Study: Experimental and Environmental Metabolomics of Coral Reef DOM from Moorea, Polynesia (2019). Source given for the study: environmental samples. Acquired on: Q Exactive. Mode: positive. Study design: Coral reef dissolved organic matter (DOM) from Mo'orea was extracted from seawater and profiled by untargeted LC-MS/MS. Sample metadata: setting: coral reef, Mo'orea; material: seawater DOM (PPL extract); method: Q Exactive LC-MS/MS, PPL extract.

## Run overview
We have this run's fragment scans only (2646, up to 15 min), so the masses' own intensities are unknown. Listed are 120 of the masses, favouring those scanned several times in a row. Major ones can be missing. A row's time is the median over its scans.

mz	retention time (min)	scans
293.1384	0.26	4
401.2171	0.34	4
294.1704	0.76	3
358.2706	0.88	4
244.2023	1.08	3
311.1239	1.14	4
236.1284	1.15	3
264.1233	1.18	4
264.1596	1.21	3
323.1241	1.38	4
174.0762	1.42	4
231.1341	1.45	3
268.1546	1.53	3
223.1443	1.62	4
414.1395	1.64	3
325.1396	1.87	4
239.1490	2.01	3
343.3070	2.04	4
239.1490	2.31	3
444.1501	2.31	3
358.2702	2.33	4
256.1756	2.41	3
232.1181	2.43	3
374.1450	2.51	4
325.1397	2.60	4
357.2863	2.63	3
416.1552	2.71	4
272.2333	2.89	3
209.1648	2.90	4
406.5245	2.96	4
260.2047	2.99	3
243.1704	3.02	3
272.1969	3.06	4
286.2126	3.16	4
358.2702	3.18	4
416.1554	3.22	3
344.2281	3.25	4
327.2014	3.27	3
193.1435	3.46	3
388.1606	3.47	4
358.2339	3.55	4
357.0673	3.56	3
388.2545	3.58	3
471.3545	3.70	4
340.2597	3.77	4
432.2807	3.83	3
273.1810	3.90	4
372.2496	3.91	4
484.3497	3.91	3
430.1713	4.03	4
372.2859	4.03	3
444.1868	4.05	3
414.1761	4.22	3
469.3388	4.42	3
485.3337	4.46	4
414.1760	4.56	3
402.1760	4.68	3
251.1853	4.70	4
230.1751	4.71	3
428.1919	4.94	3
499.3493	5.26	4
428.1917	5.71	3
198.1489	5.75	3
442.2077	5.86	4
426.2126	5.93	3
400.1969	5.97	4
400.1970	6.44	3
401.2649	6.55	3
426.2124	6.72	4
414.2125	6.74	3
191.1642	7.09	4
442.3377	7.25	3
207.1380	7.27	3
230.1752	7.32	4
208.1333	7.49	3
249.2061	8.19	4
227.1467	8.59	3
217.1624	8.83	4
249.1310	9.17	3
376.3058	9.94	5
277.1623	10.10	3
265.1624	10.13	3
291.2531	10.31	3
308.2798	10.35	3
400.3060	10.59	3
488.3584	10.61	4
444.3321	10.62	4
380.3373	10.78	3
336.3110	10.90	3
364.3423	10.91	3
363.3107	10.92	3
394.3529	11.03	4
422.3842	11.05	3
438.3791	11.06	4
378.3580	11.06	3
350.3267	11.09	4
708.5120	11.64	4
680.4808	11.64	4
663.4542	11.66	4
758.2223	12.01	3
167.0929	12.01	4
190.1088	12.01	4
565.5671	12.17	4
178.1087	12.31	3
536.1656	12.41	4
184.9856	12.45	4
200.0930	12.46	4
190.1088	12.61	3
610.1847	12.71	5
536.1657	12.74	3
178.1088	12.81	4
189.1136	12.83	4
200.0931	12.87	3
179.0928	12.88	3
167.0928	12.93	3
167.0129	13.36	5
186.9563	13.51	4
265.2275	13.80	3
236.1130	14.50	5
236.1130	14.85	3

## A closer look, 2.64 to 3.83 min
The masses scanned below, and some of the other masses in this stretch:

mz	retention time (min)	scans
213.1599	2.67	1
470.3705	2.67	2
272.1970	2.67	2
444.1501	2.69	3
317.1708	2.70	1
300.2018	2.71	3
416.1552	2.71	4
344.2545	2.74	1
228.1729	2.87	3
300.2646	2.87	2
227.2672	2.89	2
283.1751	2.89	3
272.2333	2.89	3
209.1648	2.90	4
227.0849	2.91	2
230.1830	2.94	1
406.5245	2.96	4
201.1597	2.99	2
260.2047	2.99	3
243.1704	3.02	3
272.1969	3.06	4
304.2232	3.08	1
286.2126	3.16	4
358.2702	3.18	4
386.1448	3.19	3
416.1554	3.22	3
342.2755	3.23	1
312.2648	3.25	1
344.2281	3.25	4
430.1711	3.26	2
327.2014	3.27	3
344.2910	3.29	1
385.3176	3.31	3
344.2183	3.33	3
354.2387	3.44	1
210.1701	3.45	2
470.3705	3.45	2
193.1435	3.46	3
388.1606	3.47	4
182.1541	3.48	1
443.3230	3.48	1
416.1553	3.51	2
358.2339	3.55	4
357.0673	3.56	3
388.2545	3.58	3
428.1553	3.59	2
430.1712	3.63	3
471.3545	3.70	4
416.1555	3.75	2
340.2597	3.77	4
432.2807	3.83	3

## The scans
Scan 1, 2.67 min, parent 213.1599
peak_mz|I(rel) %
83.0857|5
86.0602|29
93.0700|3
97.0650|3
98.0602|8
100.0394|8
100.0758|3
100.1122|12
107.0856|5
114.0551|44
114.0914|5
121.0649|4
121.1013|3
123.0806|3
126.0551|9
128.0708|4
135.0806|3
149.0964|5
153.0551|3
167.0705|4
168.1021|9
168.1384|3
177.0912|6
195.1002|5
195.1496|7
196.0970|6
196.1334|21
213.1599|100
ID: The ion is C11H21N2O2+.
Fragment ions: m/z 83.0857 C6H11+ | m/z 86.0602 C4H8NO+ | m/z 93.0700 C7H9+ | m/z 97.0650 C6H9O+ | m/z 98.0602 C5H8NO+ | m/z 100.0394 C4H6NO2+ | m/z 100.0758 C5H10NO+ | m/z 100.1122 C6H14N+ | m/z 107.0856 C8H11+ | m/z 114.0551 C5H8NO2+ | m/z 114.0914 C6H12NO+ | m/z 121.0649 C8H9O+ | m/z 121.1013 C9H13+ | m/z 123.0806 C8H11O+ | m/z 126.0551 C6H8NO2+ | m/z 128.0708 C6H10NO2+ | m/z 135.0806 C9H11O+ | m/z 149.0964 C10H13O+ | m/z 168.1021 C9H14NO2+ | m/z 168.1384 C10H18NO+ | m/z 195.1496 C11H19N2O+ | m/z 196.1334 C11H18NO2+ | m/z 213.1599 C11H21N2O2+ precursor

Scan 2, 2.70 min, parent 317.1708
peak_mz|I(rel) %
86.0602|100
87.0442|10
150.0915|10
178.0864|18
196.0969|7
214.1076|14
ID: Likely formula C14H24N2O6 ([M+H]+, ion C14H25N2O6+).
Fragment ions: m/z 86.0602 C4H8NO+ | m/z 87.0442 C4H7O2+ | m/z 150.0915 C9H12NO+ | m/z 196.0969 C10H14NO3+ | m/z 214.1076 C10H16NO4+
Structure candidates for C14H24N2O6 [M+H]+, most likely first: 4-{5-[(3-carboxypropyl)carbamoyl]pentanamido}butanoic acid, O=C(O)CCCNC(=O)CCCCC(=O)NCCCC(=O)O: 53% | none of these: 47%

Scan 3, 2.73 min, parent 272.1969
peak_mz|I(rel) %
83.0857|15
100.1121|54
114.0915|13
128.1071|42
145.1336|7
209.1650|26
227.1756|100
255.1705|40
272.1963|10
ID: Ion formula probably C13H26N3O3+.
Fragment ions: m/z 83.0857 C6H11+ | m/z 100.1121 C6H14N+ | m/z 114.0915 C6H12NO+ | m/z 128.1071 C7H14NO+ | m/z 145.1336 C7H17N2O+ | m/z 209.1650 C12H21N2O+ | m/z 227.1756 C12H23N2O2+ | m/z 255.1705 C13H23N2O3+ | m/z 272.1963 C13H26N3O3+ precursor

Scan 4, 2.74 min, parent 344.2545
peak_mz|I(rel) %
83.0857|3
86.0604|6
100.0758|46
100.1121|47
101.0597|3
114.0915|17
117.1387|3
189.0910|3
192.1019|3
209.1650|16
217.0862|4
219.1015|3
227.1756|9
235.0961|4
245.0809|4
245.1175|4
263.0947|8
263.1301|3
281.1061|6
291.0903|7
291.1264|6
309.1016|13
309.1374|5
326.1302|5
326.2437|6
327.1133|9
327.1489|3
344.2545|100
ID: Likely formula C17H33N3O4 ([M+H]+, ion C17H34N3O4+).
Fragment ions: m/z 83.0857 C6H11+ | m/z 86.0604 C4H8NO+ | m/z 100.0758 C5H10NO+ | m/z 100.1121 C6H14N+ | m/z 101.0597 C5H9O2+ | m/z 114.0915 C6H12NO+ | m/z 117.1387 C6H17N2+ | m/z 189.0910 C12H13O2+ | m/z 209.1650 C12H21N2O+ | m/z 227.1756 C12H23N2O2+ | m/z 326.2437 C17H32N3O3+ | m/z 344.2545 C17H34N3O4+ precursor

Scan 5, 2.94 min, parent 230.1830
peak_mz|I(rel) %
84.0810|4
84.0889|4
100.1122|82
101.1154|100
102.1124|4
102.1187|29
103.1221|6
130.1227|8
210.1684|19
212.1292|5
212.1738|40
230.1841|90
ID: Unknown.

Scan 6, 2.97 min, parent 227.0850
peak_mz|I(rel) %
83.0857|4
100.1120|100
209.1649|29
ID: Small ions: 100.1120 C6H14N+. Formula candidates: C10H15N2O2S+, score 0.61. The first would be C10H14N2O2S as [M+H]+.

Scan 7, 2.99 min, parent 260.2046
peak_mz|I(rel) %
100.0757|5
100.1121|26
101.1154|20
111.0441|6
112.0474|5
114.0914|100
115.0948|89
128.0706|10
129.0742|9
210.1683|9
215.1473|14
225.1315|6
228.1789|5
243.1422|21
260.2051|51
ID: The ion is C13H27N2O3+. The selected precursor is its M+1 isotope peak.

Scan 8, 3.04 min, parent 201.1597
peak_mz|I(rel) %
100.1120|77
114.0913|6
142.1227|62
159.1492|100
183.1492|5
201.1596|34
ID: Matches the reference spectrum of N,n'-diacetyl-1,6-diaminohexane. Formula C10H20N2O2, ion [M+H]+, structure CC(=O)NCCCCCCNC(C)=O.
Fragment ions: m/z 100.1120 C6H14N+ | m/z 142.1227 C8H16NO+ from *CCCCCCNC(C)=O | m/z 159.1492 C8H19N2O+ | m/z 183.1492 C10H19N2O+ | m/z 201.1596 C10H21N2O2+ precursor

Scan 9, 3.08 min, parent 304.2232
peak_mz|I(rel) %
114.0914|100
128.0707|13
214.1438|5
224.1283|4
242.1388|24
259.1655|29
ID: Ion formula probably C14H30N3O4+.
Fragment ions: m/z 114.0914 C6H12NO+ | m/z 128.0707 C6H10NO2+ | m/z 214.1438 C11H20NO3+ | m/z 259.1655 C12H23N2O4+

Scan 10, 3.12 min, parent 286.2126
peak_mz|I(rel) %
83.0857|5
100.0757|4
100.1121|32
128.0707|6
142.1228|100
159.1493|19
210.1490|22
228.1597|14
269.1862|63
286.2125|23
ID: Likely formula C14H27N3O3 ([M+H]+, ion C14H28N3O3+).
Fragment ions: m/z 83.0857 C6H11+ | m/z 100.0757 C5H10NO+ | m/z 100.1121 C6H14N+ | m/z 128.0707 C6H10NO2+ | m/z 142.1228 C8H16NO+ | m/z 159.1493 C8H19N2O+ | m/z 210.1490 C12H20NO2+ | m/z 228.1597 C12H22NO3+ | m/z 269.1862 C14H25N2O3+ | m/z 286.2125 C14H28N3O3+ precursor
Structure candidates for C14H27N3O3 [M+H]+, most likely first: CC(=O)NCCCCCCNC(=O)CCCCC(N)=O (in silico): 19% | none of these: 81%

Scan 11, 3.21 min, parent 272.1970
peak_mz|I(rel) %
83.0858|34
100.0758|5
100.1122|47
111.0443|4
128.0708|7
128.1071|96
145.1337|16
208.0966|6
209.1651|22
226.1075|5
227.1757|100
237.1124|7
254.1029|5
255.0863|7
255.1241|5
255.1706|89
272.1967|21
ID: Ion formula probably C13H26N3O3+.
Fragment ions: m/z 83.0858 C6H11+ | m/z 100.0758 C5H10NO+ | m/z 100.1122 C6H14N+ | m/z 111.0443 C6H7O2+ | m/z 128.0708 C6H10NO2+ | m/z 128.1071 C7H14NO+ | m/z 145.1337 C7H17N2O+ | m/z 209.1651 C12H21N2O+ | m/z 227.1757 C12H23N2O2+ | m/z 255.1706 C13H23N2O3+ | m/z 272.1967 C13H26N3O3+ precursor

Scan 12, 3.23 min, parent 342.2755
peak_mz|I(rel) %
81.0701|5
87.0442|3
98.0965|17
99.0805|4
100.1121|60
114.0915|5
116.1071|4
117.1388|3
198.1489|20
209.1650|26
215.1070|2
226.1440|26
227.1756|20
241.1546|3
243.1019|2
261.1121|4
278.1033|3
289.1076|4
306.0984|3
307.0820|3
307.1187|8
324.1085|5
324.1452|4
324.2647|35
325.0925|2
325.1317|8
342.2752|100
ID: Likely formula C18H35N3O3 ([M+H]+, ion C18H36N3O3+).
Fragment ions: m/z 81.0701 C6H9+ | m/z 87.0442 C4H7O2+ | m/z 98.0965 C6H12N+ | m/z 99.0805 C6H11O+ | m/z 100.1121 C6H14N+ | m/z 114.0915 C6H12NO+ | m/z 116.1071 C6H14NO+ | m/z 117.1388 C6H17N2+ | m/z 198.1489 C11H20NO2+ | m/z 209.1650 C12H21N2O+ | m/z 226.1440 C12H20NO3+ | m/z 227.1756 C12H23N2O2+ | m/z 241.1546 C12H21N2O3+ | m/z 324.2647 C18H34N3O2+ | m/z 342.2752 C18H36N3O3+ precursor

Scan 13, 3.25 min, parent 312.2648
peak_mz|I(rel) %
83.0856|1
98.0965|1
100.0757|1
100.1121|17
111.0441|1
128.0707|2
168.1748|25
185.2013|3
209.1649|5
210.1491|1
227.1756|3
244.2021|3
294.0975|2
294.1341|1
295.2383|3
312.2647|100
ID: The ion is C17H34N3O2+.
Fragment ions: m/z 83.0856 C6H11+ | m/z 98.0965 C6H12N+ | m/z 100.0757 C5H10NO+ | m/z 100.1121 C6H14N+ | m/z 111.0441 C6H7O2+ | m/z 128.0707 C6H10NO2+ | m/z 168.1748 C11H22N+ | m/z 185.2013 C11H25N2+ | m/z 209.1649 C12H21N2O+ | m/z 210.1491 C12H20NO2+ | m/z 227.1756 C12H23N2O2+ | m/z 244.2021 C12H26N3O2+ | m/z 295.2383 C17H31N2O2+ | m/z 312.2647 C17H34N3O2+ precursor

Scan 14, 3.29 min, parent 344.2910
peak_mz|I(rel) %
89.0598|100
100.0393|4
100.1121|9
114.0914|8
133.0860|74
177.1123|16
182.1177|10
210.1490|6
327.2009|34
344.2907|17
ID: Small ions: 133.0860 C6H13O3+, 114.0914 C6H12NO+, 100.1121 C6H14N+, 89.0598 C4H9O2+. Often a marker: 133.0860 (polyethylene glycol unit), 89.0598 (polyethylene glycol unit); isomers are possible.

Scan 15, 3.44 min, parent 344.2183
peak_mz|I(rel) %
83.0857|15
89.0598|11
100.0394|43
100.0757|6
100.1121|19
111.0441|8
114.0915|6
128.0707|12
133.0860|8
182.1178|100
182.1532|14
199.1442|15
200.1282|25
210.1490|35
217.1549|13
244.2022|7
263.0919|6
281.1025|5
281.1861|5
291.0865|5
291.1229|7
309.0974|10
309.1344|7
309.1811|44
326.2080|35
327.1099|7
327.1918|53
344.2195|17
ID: Likely formula C16H29N3O5 ([M+H]+, ion C16H30N3O5+).
Fragment ions: m/z 83.0857 C6H11+ | m/z 89.0598 C4H9O2+ | m/z 100.0394 C4H6NO2+ | m/z 100.0757 C5H10NO+ | m/z 100.1121 C6H14N+ | m/z 111.0441 C6H7O2+ | m/z 114.0915 C6H12NO+ | m/z 128.0707 C6H10NO2+ | m/z 133.0860 C6H13O3+ | m/z 182.1178 C10H16NO2+ | m/z 182.1532 C11H20NO+ | m/z 199.1442 C10H19N2O2+ | m/z 200.1282 C10H18NO3+ | m/z 210.1490 C12H20NO2+ | m/z 217.1549 C10H21N2O3+ | m/z 244.2022 C12H26N3O2+ | m/z 281.1861 C15H25N2O3+ | m/z 309.1811 C16H25N2O4+ | m/z 326.2080 C16H28N3O4+ | m/z 327.1918 C16H27N2O5+ | m/z 344.2195 C16H30N3O5+ precursor

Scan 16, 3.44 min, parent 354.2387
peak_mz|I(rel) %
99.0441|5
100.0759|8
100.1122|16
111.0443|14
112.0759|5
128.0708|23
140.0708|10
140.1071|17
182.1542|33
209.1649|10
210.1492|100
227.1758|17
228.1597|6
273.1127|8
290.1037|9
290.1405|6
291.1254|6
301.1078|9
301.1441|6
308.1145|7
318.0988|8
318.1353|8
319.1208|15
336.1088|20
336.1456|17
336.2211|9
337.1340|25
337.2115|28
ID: The ion is C18H32N3O4+.
Fragment ions: m/z 99.0441 C5H7O2+ | m/z 100.0759 C5H10NO+ | m/z 100.1122 C6H14N+ | m/z 111.0443 C6H7O2+ | m/z 112.0759 C6H10NO+ | m/z 128.0708 C6H10NO2+ | m/z 140.0708 C7H10NO2+ | m/z 140.1071 C8H14NO+ | m/z 182.1542 C11H20NO+ | m/z 209.1649 C12H21N2O+ | m/z 210.1492 C12H20NO2+ | m/z 227.1758 C12H23N2O2+ | m/z 228.1597 C12H22NO3+ | m/z 337.2115 C18H29N2O4+

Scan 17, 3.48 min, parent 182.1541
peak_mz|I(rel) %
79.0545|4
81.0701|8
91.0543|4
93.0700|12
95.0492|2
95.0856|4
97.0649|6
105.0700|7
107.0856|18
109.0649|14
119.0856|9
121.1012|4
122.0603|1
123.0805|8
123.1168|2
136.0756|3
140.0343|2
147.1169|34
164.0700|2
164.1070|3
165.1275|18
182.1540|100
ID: The ion is C11H20NO+.
Fragment ions: m/z 79.0545 C6H7+ | m/z 81.0701 C6H9+ | m/z 91.0543 C7H7+ | m/z 93.0700 C7H9+ | m/z 95.0492 C6H7O+ | m/z 95.0856 C7H11+ | m/z 97.0649 C6H9O+ | m/z 105.0700 C8H9+ | m/z 107.0856 C8H11+ | m/z 109.0649 C7H9O+ | m/z 119.0856 C9H11+ | m/z 121.1012 C9H13+ | m/z 123.0805 C8H11O+ | m/z 123.1168 C9H15+ | m/z 147.1169 C11H15+ | m/z 165.1275 C11H17O+ | m/z 182.1540 C11H20NO+ precursor

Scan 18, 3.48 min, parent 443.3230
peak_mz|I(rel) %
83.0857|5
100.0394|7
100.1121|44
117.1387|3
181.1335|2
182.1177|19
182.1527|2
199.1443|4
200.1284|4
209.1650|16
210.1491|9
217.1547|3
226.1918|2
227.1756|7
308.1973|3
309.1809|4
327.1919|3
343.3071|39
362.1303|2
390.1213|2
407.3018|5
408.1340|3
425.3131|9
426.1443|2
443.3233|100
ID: Likely formula C22H42N4O5 ([M+H]+, ion C22H43N4O5+).
Fragment ions: m/z 83.0857 C6H11+ | m/z 100.0394 C4H6NO2+ | m/z 100.1121 C6H14N+ | m/z 117.1387 C6H17N2+ | m/z 181.1335 C10H17N2O+ | m/z 182.1177 C10H16NO2+ | m/z 199.1443 C10H19N2O2+ | m/z 200.1284 C10H18NO3+ | m/z 209.1650 C12H21N2O+ | m/z 210.1491 C12H20NO2+ | m/z 217.1547 C10H21N2O3+ | m/z 226.1918 C12H24N3O+ | m/z 227.1756 C12H23N2O2+ | m/z 327.1919 C16H27N2O5+ | m/z 343.3071 C18H39N4O2+ | m/z 407.3018 C22H39N4O3+ | m/z 425.3131 C22H41N4O4+ | m/z 443.3233 C22H43N4O5+ precursor
Structure candidates for C22H42N4O5 [M+H]+, most likely first: NCCCCCCNC(=O)CCCCC(=O)NCCCCCCNC(=O)CCC(=O)O (in silico): 15% | none of these: 85%

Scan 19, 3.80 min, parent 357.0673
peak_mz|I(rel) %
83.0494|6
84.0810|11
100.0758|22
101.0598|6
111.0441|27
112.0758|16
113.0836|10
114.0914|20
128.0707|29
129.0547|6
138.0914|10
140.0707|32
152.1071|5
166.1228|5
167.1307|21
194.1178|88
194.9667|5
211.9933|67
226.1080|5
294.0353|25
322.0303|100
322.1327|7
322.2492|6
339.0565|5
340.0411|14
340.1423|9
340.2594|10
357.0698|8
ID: Mass differences fit NH3 to 340.0411, H2O + NH3 to 322.0303. Formula candidates: C15H18ClN2O4S+, score 0.58; C14H18N2O5PS+, score 0.40. The first would be C15H17ClN2O4S as [M+H]+. If C15H18ClN2O4S+: assigned ions: 340.0411 C15H15ClNO4S+, 339.0565 C15H16ClN2O3S+, 322.0303 C15H13ClNO3S+, 294.0353 C14H13ClNO2S+, 226.1080 C11H16NO4+, 211.9933 C9H7ClNOS+, 194.9667 C9H4ClOS+, 194.1178 C11H16NO2+, 166.1228 C10H16NO+, 152.1071 C9H14NO+, 140.0707 C7H10NO2+, 138.0914 C8H12NO+, 129.0547 C6H9O3+, 128.0707 C6H10NO2+, 114.0914 C6H12NO+, 112.0758 C6H10NO+, 111.0441 C6H7O2+, 101.0598 C5H9O2+, 100.0758 C5H10NO+, 84.0810 C5H10N+, 83.0494 C5H7O+.

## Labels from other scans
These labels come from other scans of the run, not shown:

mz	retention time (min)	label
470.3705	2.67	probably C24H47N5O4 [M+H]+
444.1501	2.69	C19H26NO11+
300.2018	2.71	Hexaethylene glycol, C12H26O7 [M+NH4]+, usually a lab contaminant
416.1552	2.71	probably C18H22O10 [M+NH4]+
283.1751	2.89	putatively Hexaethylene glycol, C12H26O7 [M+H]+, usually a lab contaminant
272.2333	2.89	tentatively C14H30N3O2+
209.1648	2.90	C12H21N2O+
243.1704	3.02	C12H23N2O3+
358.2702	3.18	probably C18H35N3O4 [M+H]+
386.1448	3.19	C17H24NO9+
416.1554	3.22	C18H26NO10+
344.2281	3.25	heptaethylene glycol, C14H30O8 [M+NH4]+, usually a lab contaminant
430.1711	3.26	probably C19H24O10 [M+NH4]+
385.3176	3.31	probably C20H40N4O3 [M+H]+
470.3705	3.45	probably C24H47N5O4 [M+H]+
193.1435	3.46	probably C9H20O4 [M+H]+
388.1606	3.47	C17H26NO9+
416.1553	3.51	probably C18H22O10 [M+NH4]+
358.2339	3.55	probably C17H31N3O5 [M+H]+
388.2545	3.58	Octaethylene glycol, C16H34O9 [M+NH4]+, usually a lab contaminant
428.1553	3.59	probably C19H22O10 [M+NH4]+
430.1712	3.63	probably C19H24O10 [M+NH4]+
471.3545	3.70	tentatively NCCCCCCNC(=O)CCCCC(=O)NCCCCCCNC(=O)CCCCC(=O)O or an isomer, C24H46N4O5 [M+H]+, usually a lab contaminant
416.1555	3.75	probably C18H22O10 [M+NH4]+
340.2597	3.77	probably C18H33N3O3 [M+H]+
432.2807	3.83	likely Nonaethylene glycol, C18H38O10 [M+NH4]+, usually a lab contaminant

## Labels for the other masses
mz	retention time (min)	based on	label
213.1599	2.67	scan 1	C11H21N2O2+
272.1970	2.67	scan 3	tentatively C13H26N3O3+
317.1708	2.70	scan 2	probably C14H24N2O6 [M+H]+
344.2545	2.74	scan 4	probably C17H33N3O4 [M+H]+
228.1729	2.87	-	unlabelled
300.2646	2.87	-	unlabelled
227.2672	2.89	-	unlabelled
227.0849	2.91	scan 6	unlabelled
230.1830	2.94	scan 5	unlabelled
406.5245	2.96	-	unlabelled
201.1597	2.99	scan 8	putatively N,n'-diacetyl-1,6-diaminohexane, C10H20N2O2 [M+H]+
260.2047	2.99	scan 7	perhaps an isotope peak of C13H27N2O3+
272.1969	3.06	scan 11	tentatively C13H26N3O3+
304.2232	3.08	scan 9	tentatively C14H30N3O4+
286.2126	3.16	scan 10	probably C14H27N3O3 [M+H]+
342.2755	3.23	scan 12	probably C18H35N3O3 [M+H]+
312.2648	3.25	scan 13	C17H34N3O2+
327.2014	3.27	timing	probably [M+H]+ of the molecule that gives 344.2281 (heptaethylene glycol), usually a lab contaminant
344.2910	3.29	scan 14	unlabelled
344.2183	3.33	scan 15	probably C16H29N3O5 [M+H]+
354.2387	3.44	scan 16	C18H32N3O4+
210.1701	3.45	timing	probably [M+NH4]+ of the molecule that gives 193.1435 (C9H20O4)
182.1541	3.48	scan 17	C11H20NO+
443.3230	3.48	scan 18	probably C22H42N4O5 [M+H]+
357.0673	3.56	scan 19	unlabelled

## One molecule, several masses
- At 3.25 min, 2 masses probably come from one molecule, heptaethylene glycol (C14H30O8), usually a lab contaminant: 344.2281 [M+NH4]+ and 327.2014 [M+H]+.
- At 3.46 min, 2 masses probably come from one molecule, C9H20O4: 193.1435 [M+H]+ and 210.1701 [M+NH4]+.